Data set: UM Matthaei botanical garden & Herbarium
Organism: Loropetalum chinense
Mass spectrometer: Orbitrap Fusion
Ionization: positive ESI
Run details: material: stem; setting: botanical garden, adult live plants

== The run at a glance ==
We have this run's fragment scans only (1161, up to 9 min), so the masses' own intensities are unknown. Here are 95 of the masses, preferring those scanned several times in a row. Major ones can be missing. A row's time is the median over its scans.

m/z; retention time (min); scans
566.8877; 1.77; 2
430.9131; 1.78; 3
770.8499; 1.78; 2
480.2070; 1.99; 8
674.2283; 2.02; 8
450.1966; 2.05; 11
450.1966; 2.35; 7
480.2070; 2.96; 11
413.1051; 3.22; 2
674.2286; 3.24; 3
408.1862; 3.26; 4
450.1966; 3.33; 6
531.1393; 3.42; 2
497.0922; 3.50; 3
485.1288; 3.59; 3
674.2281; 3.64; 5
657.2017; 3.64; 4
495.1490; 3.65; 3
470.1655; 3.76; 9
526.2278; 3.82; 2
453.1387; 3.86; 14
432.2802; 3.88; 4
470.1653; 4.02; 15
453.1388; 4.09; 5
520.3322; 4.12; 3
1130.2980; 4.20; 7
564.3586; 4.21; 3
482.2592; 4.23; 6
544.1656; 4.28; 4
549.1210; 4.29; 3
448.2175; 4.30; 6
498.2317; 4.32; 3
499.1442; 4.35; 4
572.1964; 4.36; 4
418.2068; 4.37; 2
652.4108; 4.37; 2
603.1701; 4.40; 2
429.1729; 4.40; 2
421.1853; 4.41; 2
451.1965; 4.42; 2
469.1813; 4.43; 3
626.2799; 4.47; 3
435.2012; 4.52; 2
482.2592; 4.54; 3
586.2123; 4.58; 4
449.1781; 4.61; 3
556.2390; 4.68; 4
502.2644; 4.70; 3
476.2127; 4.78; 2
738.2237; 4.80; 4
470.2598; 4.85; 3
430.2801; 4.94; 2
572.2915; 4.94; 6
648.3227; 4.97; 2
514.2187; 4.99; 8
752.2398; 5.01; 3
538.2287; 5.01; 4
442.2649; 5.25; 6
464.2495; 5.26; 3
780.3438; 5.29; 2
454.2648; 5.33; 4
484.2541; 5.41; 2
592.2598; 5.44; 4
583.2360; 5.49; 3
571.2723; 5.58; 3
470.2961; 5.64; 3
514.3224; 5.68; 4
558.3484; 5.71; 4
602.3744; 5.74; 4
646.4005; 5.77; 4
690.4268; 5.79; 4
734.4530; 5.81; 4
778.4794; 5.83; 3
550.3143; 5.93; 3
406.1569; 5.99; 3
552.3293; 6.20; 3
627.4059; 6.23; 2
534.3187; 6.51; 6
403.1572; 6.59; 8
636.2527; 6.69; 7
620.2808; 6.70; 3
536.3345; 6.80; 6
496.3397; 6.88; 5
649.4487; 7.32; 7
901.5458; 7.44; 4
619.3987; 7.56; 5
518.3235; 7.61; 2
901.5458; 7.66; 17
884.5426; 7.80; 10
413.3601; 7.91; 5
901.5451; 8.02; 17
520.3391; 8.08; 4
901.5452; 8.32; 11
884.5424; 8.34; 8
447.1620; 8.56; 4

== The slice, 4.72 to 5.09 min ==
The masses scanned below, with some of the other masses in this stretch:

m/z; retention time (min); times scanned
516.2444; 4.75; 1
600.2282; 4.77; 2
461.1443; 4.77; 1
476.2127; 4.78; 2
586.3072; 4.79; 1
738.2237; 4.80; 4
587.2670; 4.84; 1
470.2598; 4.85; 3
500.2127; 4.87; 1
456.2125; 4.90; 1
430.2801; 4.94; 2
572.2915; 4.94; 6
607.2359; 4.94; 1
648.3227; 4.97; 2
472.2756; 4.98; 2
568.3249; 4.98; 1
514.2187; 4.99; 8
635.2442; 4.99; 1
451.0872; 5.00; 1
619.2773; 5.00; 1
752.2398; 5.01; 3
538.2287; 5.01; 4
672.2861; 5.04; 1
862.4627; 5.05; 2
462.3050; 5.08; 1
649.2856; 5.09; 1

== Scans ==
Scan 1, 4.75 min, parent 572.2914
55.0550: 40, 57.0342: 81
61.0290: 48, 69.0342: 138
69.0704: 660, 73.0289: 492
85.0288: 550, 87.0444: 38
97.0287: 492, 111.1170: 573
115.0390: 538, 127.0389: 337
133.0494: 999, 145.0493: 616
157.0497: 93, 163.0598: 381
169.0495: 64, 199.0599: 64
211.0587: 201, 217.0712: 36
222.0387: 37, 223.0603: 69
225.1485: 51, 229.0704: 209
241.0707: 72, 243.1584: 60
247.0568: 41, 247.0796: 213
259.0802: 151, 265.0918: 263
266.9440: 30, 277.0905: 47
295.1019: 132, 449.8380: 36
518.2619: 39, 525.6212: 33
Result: Ion C24H46NO14+, likely [M+NH4]+ of C24H42O14; structure open. Confidence 0.99.
Peak formulas, by exact mass: m/z 55.0550 C4H7+; m/z 57.0342 C3H5O+; m/z 61.0290 C2H5O2+; m/z 69.0342 C4H5O+; m/z 69.0704 C5H9+; m/z 73.0289 C3H5O2+; m/z 85.0288 C4H5O2+; m/z 97.0287 C5H5O2+; m/z 111.1170 C8H15+; m/z 115.0390 C5H7O3+; m/z 127.0389 C6H7O3+; m/z 133.0494 C5H9O4+; m/z 145.0493 C6H9O4+; m/z 157.0497 C7H9O4+; m/z 163.0598 C6H11O5+; m/z 169.0495 C8H9O4+; m/z 199.0599 C9H11O5+; m/z 223.0603 C11H11O5+; m/z 225.1485 C13H21O3+; m/z 229.0704 C10H13O6+; m/z 241.0707 C11H13O6+; m/z 243.1584 C13H23O4+; m/z 265.0918 C10H17O8+; m/z 295.1019 C11H19O9+

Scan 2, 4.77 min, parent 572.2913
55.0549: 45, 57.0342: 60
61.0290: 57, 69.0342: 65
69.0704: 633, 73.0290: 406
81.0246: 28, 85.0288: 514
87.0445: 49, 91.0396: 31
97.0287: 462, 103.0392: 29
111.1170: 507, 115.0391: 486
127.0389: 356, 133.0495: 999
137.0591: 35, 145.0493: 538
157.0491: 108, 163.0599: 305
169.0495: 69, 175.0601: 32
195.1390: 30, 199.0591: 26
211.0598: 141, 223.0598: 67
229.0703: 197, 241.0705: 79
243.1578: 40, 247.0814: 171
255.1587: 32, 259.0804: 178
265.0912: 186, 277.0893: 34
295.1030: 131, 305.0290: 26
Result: Ion C24H46NO14+, likely [M+NH4]+ of C24H42O14; structure open. Confidence 0.99.
Peak formulas, by exact mass: m/z 55.0549 C4H7+; m/z 57.0342 C3H5O+; m/z 61.0290 C2H5O2+; m/z 69.0342 C4H5O+; m/z 69.0704 C5H9+; m/z 73.0290 C3H5O2+; m/z 85.0288 C4H5O2+; m/z 87.0445 C4H7O2+; m/z 97.0287 C5H5O2+; m/z 111.1170 C8H15+; m/z 115.0391 C5H7O3+; m/z 127.0389 C6H7O3+; m/z 133.0495 C5H9O4+; m/z 145.0493 C6H9O4+; m/z 157.0491 C7H9O4+; m/z 163.0599 C6H11O5+; m/z 169.0495 C8H9O4+; m/z 211.0598 C10H11O5+; m/z 223.0598 C11H11O5+; m/z 229.0703 C10H13O6+; m/z 241.0705 C11H13O6+; m/z 247.0814 C10H15O7+; m/z 259.0804 C11H15O7+; m/z 265.0912 C10H17O8+; m/z 295.1030 C11H19O9+

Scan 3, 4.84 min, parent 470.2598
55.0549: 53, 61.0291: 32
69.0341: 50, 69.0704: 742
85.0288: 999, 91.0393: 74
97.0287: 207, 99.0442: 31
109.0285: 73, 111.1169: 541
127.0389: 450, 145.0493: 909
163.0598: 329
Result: Ion C20H40NO11+, likely [M+NH4]+ of C20H36O11; structure open. Confidence 0.99. Class: Fatty Acyls.
Peak formulas, by exact mass: m/z 55.0549 C4H7+; m/z 69.0341 C4H5O+; m/z 69.0704 C5H9+; m/z 85.0288 C4H5O2+; m/z 91.0393 C3H7O3+; m/z 97.0287 C5H5O2+; m/z 109.0285 C6H5O2+; m/z 111.1169 C8H15+; m/z 127.0389 C6H7O3+; m/z 145.0493 C6H9O4+; m/z 163.0598 C6H11O5+

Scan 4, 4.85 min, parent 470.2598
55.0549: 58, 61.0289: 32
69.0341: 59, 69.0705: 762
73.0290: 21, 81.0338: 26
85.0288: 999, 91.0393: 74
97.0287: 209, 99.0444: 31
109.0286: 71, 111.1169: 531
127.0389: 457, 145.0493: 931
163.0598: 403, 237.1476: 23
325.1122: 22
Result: Ion C20H40NO11+, likely [M+NH4]+ of C20H36O11; structure open. Confidence 0.99. Class: Fatty Acyls.
Peak formulas, by exact mass: m/z 55.0549 C4H7+; m/z 69.0341 C4H5O+; m/z 69.0705 C5H9+; m/z 85.0288 C4H5O2+; m/z 91.0393 C3H7O3+; m/z 97.0287 C5H5O2+; m/z 109.0286 C6H5O2+; m/z 111.1169 C8H15+; m/z 127.0389 C6H7O3+; m/z 145.0493 C6H9O4+; m/z 163.0598 C6H11O5+

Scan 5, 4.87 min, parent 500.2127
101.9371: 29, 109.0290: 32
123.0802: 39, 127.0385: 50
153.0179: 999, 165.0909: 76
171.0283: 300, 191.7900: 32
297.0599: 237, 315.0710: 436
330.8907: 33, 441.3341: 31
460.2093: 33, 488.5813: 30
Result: Ion C23H34NO11+, likely [M+NH4]+ of C23H30O11; structure open. Confidence 0.97.
Peak formulas, by exact mass: m/z 127.0385 C6H7O3+; m/z 153.0179 C7H5O4+; m/z 165.0909 C10H13O2+; m/z 171.0283 C7H7O5+; m/z 297.0599 C13H13O8+; m/z 315.0710 C13H15O9+

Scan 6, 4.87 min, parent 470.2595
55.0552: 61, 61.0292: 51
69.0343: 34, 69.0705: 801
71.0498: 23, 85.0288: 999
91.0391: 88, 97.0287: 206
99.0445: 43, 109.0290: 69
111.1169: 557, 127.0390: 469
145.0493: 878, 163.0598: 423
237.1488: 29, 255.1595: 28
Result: Ion C20H40NO11+, likely [M+NH4]+ of C20H36O11; structure open. Confidence 0.99.
Peak formulas, by exact mass: m/z 55.0552 C4H7+; m/z 61.0292 C2H5O2+; m/z 69.0705 C5H9+; m/z 85.0288 C4H5O2+; m/z 91.0391 C3H7O3+; m/z 97.0287 C5H5O2+; m/z 99.0445 C5H7O2+; m/z 109.0290 C6H5O2+; m/z 111.1169 C8H15+; m/z 127.0390 C6H7O3+; m/z 145.0493 C6H9O4+; m/z 163.0598 C6H11O5+

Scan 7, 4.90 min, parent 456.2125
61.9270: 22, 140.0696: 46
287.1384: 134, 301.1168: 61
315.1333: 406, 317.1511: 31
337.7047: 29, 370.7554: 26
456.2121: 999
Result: Ion C24H30N3O6+, likely [M+H]+ of C24H29N3O6; structure open. Confidence 0.83.
Peak formulas, by exact mass: m/z 140.0696 C7H10NO2+; m/z 287.1384 C16H19N2O3+; m/z 315.1333 C17H19N2O4+; m/z 456.2121 precursor

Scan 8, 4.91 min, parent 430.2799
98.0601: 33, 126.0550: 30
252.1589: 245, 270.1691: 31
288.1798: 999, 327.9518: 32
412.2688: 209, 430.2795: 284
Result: Ion formula probably C22H40NO7+. Confidence 0.53.
Peak formulas, by exact mass: m/z 252.1589 C14H22NO3+; m/z 288.1798 C14H26NO5+; m/z 412.2688 C22H38NO6+; m/z 430.2795 precursor

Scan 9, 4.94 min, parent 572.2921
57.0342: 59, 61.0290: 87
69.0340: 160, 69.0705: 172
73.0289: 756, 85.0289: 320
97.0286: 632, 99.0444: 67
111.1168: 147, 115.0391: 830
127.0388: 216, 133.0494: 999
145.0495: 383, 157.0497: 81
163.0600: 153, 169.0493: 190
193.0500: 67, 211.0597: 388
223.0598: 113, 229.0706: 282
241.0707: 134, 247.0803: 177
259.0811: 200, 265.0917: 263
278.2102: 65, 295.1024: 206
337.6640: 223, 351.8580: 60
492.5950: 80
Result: Ion C24H46NO14+, likely [M+NH4]+ of C24H42O14; structure open. Confidence 0.99.
Peak formulas, by exact mass: m/z 57.0342 C3H5O+; m/z 61.0290 C2H5O2+; m/z 69.0340 C4H5O+; m/z 69.0705 C5H9+; m/z 73.0289 C3H5O2+; m/z 85.0289 C4H5O2+; m/z 97.0286 C5H5O2+; m/z 99.0444 C5H7O2+; m/z 111.1168 C8H15+; m/z 115.0391 C5H7O3+; m/z 127.0388 C6H7O3+; m/z 133.0494 C5H9O4+; m/z 145.0495 C6H9O4+; m/z 157.0497 C7H9O4+; m/z 163.0600 C6H11O5+; m/z 169.0493 C8H9O4+; m/z 193.0500 C10H9O4+; m/z 211.0597 C10H11O5+; m/z 223.0598 C11H11O5+; m/z 229.0706 C10H13O6+; m/z 241.0707 C11H13O6+; m/z 247.0803 C10H15O7+; m/z 259.0811 C11H15O7+; m/z 265.0917 C10H17O8+; m/z 295.1024 C11H19O9+

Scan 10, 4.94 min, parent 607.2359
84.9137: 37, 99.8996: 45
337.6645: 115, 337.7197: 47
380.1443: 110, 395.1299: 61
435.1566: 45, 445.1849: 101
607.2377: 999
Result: Ion formula probably C28H40NaO13+.

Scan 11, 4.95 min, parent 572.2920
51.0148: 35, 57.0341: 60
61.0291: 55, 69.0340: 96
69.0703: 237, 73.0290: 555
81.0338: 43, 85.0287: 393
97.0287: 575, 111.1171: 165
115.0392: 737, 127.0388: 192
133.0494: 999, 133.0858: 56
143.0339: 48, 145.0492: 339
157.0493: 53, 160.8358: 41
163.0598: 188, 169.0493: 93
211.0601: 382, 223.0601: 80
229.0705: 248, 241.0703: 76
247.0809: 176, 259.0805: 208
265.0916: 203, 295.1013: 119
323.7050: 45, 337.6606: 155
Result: Ion C24H46NO14+, likely [M+NH4]+ of C24H42O14; structure open. Confidence 0.99.
Peak formulas, by exact mass: m/z 57.0341 C3H5O+; m/z 61.0291 C2H5O2+; m/z 69.0340 C4H5O+; m/z 69.0703 C5H9+; m/z 73.0290 C3H5O2+; m/z 81.0338 C5H5O+; m/z 85.0287 C4H5O2+; m/z 97.0287 C5H5O2+; m/z 111.1171 C8H15+; m/z 115.0392 C5H7O3+; m/z 127.0388 C6H7O3+; m/z 133.0494 C5H9O4+; m/z 133.0858 C6H13O3+; m/z 143.0339 C6H7O4+; m/z 145.0492 C6H9O4+; m/z 157.0493 C7H9O4+; m/z 163.0598 C6H11O5+; m/z 169.0493 C8H9O4+; m/z 211.0601 C10H11O5+; m/z 223.0601 C11H11O5+; m/z 229.0705 C10H13O6+; m/z 241.0703 C11H13O6+; m/z 247.0809 C10H15O7+; m/z 259.0805 C11H15O7+; m/z 265.0916 C10H17O8+

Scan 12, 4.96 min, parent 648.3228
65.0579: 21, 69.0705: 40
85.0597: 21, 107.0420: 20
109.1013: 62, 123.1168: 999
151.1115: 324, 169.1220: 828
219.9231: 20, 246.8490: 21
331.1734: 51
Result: Ion formula probably C30H50NO14+. Confidence 0.58.
Peak formulas, by exact mass: m/z 69.0705 C5H9+; m/z 109.1013 C8H13+; m/z 123.1168 C9H15+; m/z 151.1115 C10H15O+; m/z 169.1220 C10H17O2+

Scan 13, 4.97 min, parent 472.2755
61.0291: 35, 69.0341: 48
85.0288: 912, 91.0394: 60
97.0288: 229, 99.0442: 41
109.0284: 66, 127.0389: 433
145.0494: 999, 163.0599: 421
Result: Ion C20H42NO11+, likely [M+NH4]+ of C20H38O11; structure open. Confidence 0.99. Class: Fatty Acyls.
Chance of each structure for C20H38O11 [M+NH4]+: CCCCCCCCOC1OC(CO)C(OC2OC(CO)C(O)C(O)C2O)C(O)C1O (0.18); other (0.82)
Peak formulas, by exact mass: m/z 69.0341 C4H5O+; m/z 85.0288 C4H5O2+; m/z 91.0394 C3H7O3+; m/z 97.0288 C5H5O2+; m/z 99.0442 C5H7O2+; m/z 109.0284 C6H5O2+; m/z 127.0389 C6H7O3+; m/z 145.0494 C6H9O4+; m/z 163.0599 C6H11O5+

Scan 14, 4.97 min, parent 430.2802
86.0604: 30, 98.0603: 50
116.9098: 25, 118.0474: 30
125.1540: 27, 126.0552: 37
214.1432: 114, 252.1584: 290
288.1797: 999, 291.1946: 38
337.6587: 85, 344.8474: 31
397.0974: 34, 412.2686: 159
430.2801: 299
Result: Ion formula probably C22H40NO7+. Confidence 0.53.
Peak formulas, by exact mass: m/z 98.0603 C5H8NO+; m/z 214.1432 C11H20NO3+; m/z 288.1797 C14H26NO5+; m/z 412.2686 C22H38NO6+; m/z 430.2801 precursor

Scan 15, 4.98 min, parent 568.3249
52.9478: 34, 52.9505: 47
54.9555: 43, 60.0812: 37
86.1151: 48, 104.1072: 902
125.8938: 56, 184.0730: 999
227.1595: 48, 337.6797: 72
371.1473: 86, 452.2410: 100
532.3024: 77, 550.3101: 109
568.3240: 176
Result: Tentatively the lipid PC 18:1;O2 (C26H50NO10P, [M+H]+). Confidence 0.80.
Peak formulas, by exact mass: m/z 104.1072 C5H14NO+; m/z 184.0730 C5H15NO4P+; m/z 371.1473 C14H28O9P+; m/z 452.2410 C20H39NO8P+; m/z 532.3024 C26H47NO8P+; m/z 568.3240 precursor

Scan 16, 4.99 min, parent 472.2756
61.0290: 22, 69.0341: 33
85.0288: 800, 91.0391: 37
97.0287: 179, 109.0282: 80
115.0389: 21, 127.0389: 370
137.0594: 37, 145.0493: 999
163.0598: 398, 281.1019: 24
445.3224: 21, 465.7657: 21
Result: Ion C20H42NO11+, likely [M+NH4]+ of C20H38O11; structure open. Confidence 0.98. Class: Fatty Acyls.
Chance of each structure for C20H38O11 [M+NH4]+: CCCCCCCCOC1OC(CO)C(OC2OC(CO)C(O)C(O)C2O)C(O)C1O (0.18); other (0.82)
Peak formulas, by exact mass: m/z 85.0288 C4H5O2+; m/z 97.0287 C5H5O2+; m/z 109.0282 C6H5O2+; m/z 127.0389 C6H7O3+; m/z 145.0493 C6H9O4+; m/z 163.0598 C6H11O5+

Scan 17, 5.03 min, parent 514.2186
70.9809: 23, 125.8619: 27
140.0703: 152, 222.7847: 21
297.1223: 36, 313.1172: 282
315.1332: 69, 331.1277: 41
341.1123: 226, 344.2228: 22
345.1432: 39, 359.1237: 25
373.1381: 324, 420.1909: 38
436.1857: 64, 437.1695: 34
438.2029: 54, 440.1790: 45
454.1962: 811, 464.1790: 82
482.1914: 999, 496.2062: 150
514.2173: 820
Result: Ion formula probably C26H32N3O8+. A better scan would help confirm this. Confidence 0.75.
Peak formulas, by exact mass: m/z 140.0703 C7H10NO2+; m/z 315.1332 C17H19N2O4+; m/z 341.1123 C18H17N2O5+; m/z 436.1857 C24H26N3O5+; m/z 438.2029 C24H28N3O5+; m/z 454.1962 C24H28N3O6+; m/z 482.1914 C25H28N3O7+; m/z 514.2173 precursor

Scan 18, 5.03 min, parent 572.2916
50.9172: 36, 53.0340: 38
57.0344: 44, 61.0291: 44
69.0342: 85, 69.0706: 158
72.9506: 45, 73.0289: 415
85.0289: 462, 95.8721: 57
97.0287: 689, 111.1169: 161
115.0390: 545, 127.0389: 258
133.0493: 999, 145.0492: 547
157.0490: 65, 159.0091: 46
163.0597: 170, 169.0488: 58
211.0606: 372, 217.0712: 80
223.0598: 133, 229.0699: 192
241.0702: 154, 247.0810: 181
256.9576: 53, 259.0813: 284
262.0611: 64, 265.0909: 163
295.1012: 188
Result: Ion C24H46NO14+, likely [M+NH4]+ of C24H42O14; structure open. Confidence 0.99.
Peak formulas, by exact mass: m/z 57.0344 C3H5O+; m/z 61.0291 C2H5O2+; m/z 69.0342 C4H5O+; m/z 69.0706 C5H9+; m/z 73.0289 C3H5O2+; m/z 85.0289 C4H5O2+; m/z 97.0287 C5H5O2+; m/z 111.1169 C8H15+; m/z 115.0390 C5H7O3+; m/z 127.0389 C6H7O3+; m/z 133.0493 C5H9O4+; m/z 145.0492 C6H9O4+; m/z 157.0490 C7H9O4+; m/z 163.0597 C6H11O5+; m/z 169.0488 C8H9O4+; m/z 211.0606 C10H11O5+; m/z 217.0712 C9H13O6+; m/z 223.0598 C11H11O5+; m/z 229.0699 C10H13O6+; m/z 241.0702 C11H13O6+; m/z 247.0810 C10H15O7+; m/z 259.0813 C11H15O7+

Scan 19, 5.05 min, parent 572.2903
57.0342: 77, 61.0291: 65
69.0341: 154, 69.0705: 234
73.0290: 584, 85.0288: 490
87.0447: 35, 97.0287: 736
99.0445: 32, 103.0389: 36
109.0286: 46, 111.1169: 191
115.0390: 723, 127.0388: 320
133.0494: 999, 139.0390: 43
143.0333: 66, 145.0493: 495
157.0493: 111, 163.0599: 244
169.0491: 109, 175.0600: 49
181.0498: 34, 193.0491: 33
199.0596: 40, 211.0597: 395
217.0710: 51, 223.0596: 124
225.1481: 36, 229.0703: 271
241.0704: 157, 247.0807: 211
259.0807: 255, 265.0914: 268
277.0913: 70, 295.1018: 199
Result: Ion C24H46NO14+, likely [M+NH4]+ of C24H42O14; structure open. Confidence 0.99.
Peak formulas, by exact mass: m/z 57.0342 C3H5O+; m/z 61.0291 C2H5O2+; m/z 69.0341 C4H5O+; m/z 69.0705 C5H9+; m/z 73.0290 C3H5O2+; m/z 85.0288 C4H5O2+; m/z 97.0287 C5H5O2+; m/z 109.0286 C6H5O2+; m/z 111.1169 C8H15+; m/z 115.0390 C5H7O3+; m/z 127.0388 C6H7O3+; m/z 133.0494 C5H9O4+; m/z 139.0390 C7H7O3+; m/z 143.0333 C6H7O4+; m/z 145.0493 C6H9O4+; m/z 157.0493 C7H9O4+; m/z 163.0599 C6H11O5+; m/z 169.0491 C8H9O4+; m/z 175.0600 C7H11O5+; m/z 211.0597 C10H11O5+; m/z 217.0710 C9H13O6+; m/z 223.0596 C11H11O5+; m/z 229.0703 C10H13O6+; m/z 241.0704 C11H13O6+; m/z 247.0807 C10H15O7+; m/z 259.0807 C11H15O7+; m/z 265.0914 C10H17O8+; m/z 277.0913 C11H17O8+; m/z 295.1018 C11H19O9+

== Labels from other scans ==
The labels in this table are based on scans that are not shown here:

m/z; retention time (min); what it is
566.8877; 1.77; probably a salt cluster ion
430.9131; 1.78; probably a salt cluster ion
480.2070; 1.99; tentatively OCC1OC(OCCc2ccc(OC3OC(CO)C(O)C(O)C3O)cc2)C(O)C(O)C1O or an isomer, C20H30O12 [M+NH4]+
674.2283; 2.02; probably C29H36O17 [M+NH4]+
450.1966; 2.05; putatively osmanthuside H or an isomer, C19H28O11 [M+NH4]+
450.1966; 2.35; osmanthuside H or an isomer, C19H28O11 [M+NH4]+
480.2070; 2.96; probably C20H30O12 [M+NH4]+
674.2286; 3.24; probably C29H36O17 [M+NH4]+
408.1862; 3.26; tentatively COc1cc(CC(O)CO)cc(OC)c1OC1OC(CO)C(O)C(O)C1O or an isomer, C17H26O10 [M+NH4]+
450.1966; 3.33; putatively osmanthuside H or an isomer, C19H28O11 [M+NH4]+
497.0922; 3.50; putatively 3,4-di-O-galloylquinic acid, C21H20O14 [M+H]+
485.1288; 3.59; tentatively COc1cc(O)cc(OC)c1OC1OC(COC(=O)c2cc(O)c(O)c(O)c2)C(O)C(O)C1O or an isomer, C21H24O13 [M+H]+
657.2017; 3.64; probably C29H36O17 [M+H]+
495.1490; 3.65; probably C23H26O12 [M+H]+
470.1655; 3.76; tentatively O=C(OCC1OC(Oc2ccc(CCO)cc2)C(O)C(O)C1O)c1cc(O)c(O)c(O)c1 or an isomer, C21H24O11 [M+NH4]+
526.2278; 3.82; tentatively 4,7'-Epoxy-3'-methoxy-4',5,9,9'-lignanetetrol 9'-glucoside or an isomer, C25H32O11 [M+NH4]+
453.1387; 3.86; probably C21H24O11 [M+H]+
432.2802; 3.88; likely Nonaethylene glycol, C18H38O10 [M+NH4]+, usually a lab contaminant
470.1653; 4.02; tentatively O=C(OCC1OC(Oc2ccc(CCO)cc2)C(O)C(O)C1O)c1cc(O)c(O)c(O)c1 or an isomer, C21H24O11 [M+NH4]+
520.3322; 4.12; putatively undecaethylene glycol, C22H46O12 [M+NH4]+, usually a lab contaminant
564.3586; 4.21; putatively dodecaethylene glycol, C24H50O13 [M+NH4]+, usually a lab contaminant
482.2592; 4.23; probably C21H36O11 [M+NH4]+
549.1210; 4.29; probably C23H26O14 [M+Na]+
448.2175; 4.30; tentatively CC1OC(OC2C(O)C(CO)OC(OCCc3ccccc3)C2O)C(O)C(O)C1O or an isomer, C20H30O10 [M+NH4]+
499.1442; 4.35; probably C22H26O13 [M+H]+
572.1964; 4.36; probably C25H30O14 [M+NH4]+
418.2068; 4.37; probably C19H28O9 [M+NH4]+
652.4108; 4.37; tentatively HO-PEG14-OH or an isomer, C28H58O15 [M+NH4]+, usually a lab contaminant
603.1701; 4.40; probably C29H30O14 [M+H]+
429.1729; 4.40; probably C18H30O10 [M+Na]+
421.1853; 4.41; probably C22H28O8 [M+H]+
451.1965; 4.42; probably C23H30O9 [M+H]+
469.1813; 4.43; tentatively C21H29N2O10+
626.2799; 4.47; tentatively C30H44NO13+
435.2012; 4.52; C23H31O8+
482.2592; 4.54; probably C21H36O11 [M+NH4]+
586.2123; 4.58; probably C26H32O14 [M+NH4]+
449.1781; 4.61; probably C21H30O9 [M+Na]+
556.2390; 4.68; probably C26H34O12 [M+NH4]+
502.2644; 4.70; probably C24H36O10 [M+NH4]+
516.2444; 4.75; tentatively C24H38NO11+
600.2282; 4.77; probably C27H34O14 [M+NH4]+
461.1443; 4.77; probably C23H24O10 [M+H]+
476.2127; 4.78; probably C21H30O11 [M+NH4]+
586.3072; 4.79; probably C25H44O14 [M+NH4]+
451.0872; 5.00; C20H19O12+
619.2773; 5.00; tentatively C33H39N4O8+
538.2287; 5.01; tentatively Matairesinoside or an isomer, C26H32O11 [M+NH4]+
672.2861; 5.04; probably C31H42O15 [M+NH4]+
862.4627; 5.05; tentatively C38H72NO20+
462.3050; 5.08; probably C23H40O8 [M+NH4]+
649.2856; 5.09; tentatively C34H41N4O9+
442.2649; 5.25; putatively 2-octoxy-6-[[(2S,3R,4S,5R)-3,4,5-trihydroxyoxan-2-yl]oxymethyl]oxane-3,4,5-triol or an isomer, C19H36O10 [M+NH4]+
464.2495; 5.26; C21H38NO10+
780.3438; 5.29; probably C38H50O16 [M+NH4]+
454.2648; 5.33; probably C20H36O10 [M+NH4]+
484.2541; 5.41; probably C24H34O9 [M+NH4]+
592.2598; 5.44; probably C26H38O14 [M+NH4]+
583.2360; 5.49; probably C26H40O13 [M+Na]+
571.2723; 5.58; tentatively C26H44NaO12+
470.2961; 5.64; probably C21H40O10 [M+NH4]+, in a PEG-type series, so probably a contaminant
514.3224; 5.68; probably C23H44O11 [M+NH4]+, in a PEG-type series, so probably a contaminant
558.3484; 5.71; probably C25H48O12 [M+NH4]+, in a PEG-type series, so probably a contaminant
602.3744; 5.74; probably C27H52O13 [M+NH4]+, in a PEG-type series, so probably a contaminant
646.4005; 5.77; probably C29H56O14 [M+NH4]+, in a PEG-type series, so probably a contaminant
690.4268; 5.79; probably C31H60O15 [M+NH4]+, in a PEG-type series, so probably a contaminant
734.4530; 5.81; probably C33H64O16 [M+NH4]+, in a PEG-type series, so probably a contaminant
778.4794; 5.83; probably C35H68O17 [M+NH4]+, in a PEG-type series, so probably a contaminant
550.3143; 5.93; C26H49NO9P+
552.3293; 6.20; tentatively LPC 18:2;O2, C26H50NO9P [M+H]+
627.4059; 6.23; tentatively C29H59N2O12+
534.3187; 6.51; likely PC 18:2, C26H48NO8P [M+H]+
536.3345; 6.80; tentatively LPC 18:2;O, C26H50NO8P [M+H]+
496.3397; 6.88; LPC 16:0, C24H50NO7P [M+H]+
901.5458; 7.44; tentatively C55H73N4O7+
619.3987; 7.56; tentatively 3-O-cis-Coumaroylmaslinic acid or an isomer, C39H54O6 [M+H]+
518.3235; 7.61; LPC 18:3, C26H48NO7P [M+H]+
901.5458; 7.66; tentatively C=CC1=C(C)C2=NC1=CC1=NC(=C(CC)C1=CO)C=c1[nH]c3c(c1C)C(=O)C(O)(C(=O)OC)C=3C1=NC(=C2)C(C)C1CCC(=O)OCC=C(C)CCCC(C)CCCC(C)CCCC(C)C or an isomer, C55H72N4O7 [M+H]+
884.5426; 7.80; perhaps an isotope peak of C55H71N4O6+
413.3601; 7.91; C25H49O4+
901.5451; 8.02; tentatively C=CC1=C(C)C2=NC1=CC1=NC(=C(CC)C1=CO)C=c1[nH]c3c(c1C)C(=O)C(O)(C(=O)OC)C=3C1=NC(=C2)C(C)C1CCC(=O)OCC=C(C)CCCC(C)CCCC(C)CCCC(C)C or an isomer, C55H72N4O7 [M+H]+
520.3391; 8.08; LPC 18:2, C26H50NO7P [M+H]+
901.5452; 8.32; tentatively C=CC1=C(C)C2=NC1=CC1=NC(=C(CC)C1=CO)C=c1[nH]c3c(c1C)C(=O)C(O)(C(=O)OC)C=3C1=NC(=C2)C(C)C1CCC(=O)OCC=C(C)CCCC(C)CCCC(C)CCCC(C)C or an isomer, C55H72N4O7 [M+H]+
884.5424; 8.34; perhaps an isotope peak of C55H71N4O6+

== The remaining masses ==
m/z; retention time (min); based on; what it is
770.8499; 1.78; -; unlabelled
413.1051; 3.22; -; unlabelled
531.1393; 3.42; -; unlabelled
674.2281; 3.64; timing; probably [M+NH4]+ of the molecule that gives 657.2017 (C29H36O17)
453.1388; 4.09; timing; probably [M+H]+ of the molecule that gives 470.1653 (C21H24O11)
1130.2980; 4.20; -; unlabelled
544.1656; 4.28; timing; probably [M+NH4]+ of the molecule that gives 549.1210 (C23H26O14)
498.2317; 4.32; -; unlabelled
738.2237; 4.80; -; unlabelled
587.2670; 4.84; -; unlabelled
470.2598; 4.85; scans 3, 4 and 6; probably C20H36O11 [M+NH4]+
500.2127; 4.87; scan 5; probably C23H30O11 [M+NH4]+
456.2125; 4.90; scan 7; probably C24H29N3O6 [M+H]+
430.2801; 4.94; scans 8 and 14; tentatively C22H40NO7+
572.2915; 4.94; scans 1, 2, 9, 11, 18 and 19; probably C24H42O14 [M+NH4]+
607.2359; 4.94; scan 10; tentatively C28H40NaO13+
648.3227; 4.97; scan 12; tentatively C30H50NO14+
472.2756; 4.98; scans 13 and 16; probably C20H38O11 [M+NH4]+
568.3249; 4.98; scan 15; tentatively PC 18:1;O2, C26H50NO10P [M+H]+
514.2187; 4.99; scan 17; tentatively C26H32N3O8+
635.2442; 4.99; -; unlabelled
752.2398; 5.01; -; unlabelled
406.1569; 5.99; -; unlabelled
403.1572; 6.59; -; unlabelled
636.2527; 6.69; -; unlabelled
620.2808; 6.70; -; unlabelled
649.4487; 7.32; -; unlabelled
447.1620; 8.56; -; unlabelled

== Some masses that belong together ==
- At 3.64 min, 2 masses probably come from one molecule, C29H36O17: 657.2017 [M+H]+ and 674.2281 [M+NH4]+.
- At 4.02 min, 2 masses probably come from one molecule, tentatively O=C(OCC1OC(Oc2ccc(CCO)cc2)C(O)C(O)C1O)c1cc(O)c(O)c(O)c1 or an isomer (C21H24O11): 470.1653 [M+NH4]+ and 453.1388 [M+H]+.
- At 4.29 min, 2 masses probably come from one molecule, C23H26O14: 549.1210 [M+Na]+ and 544.1656 [M+NH4]+.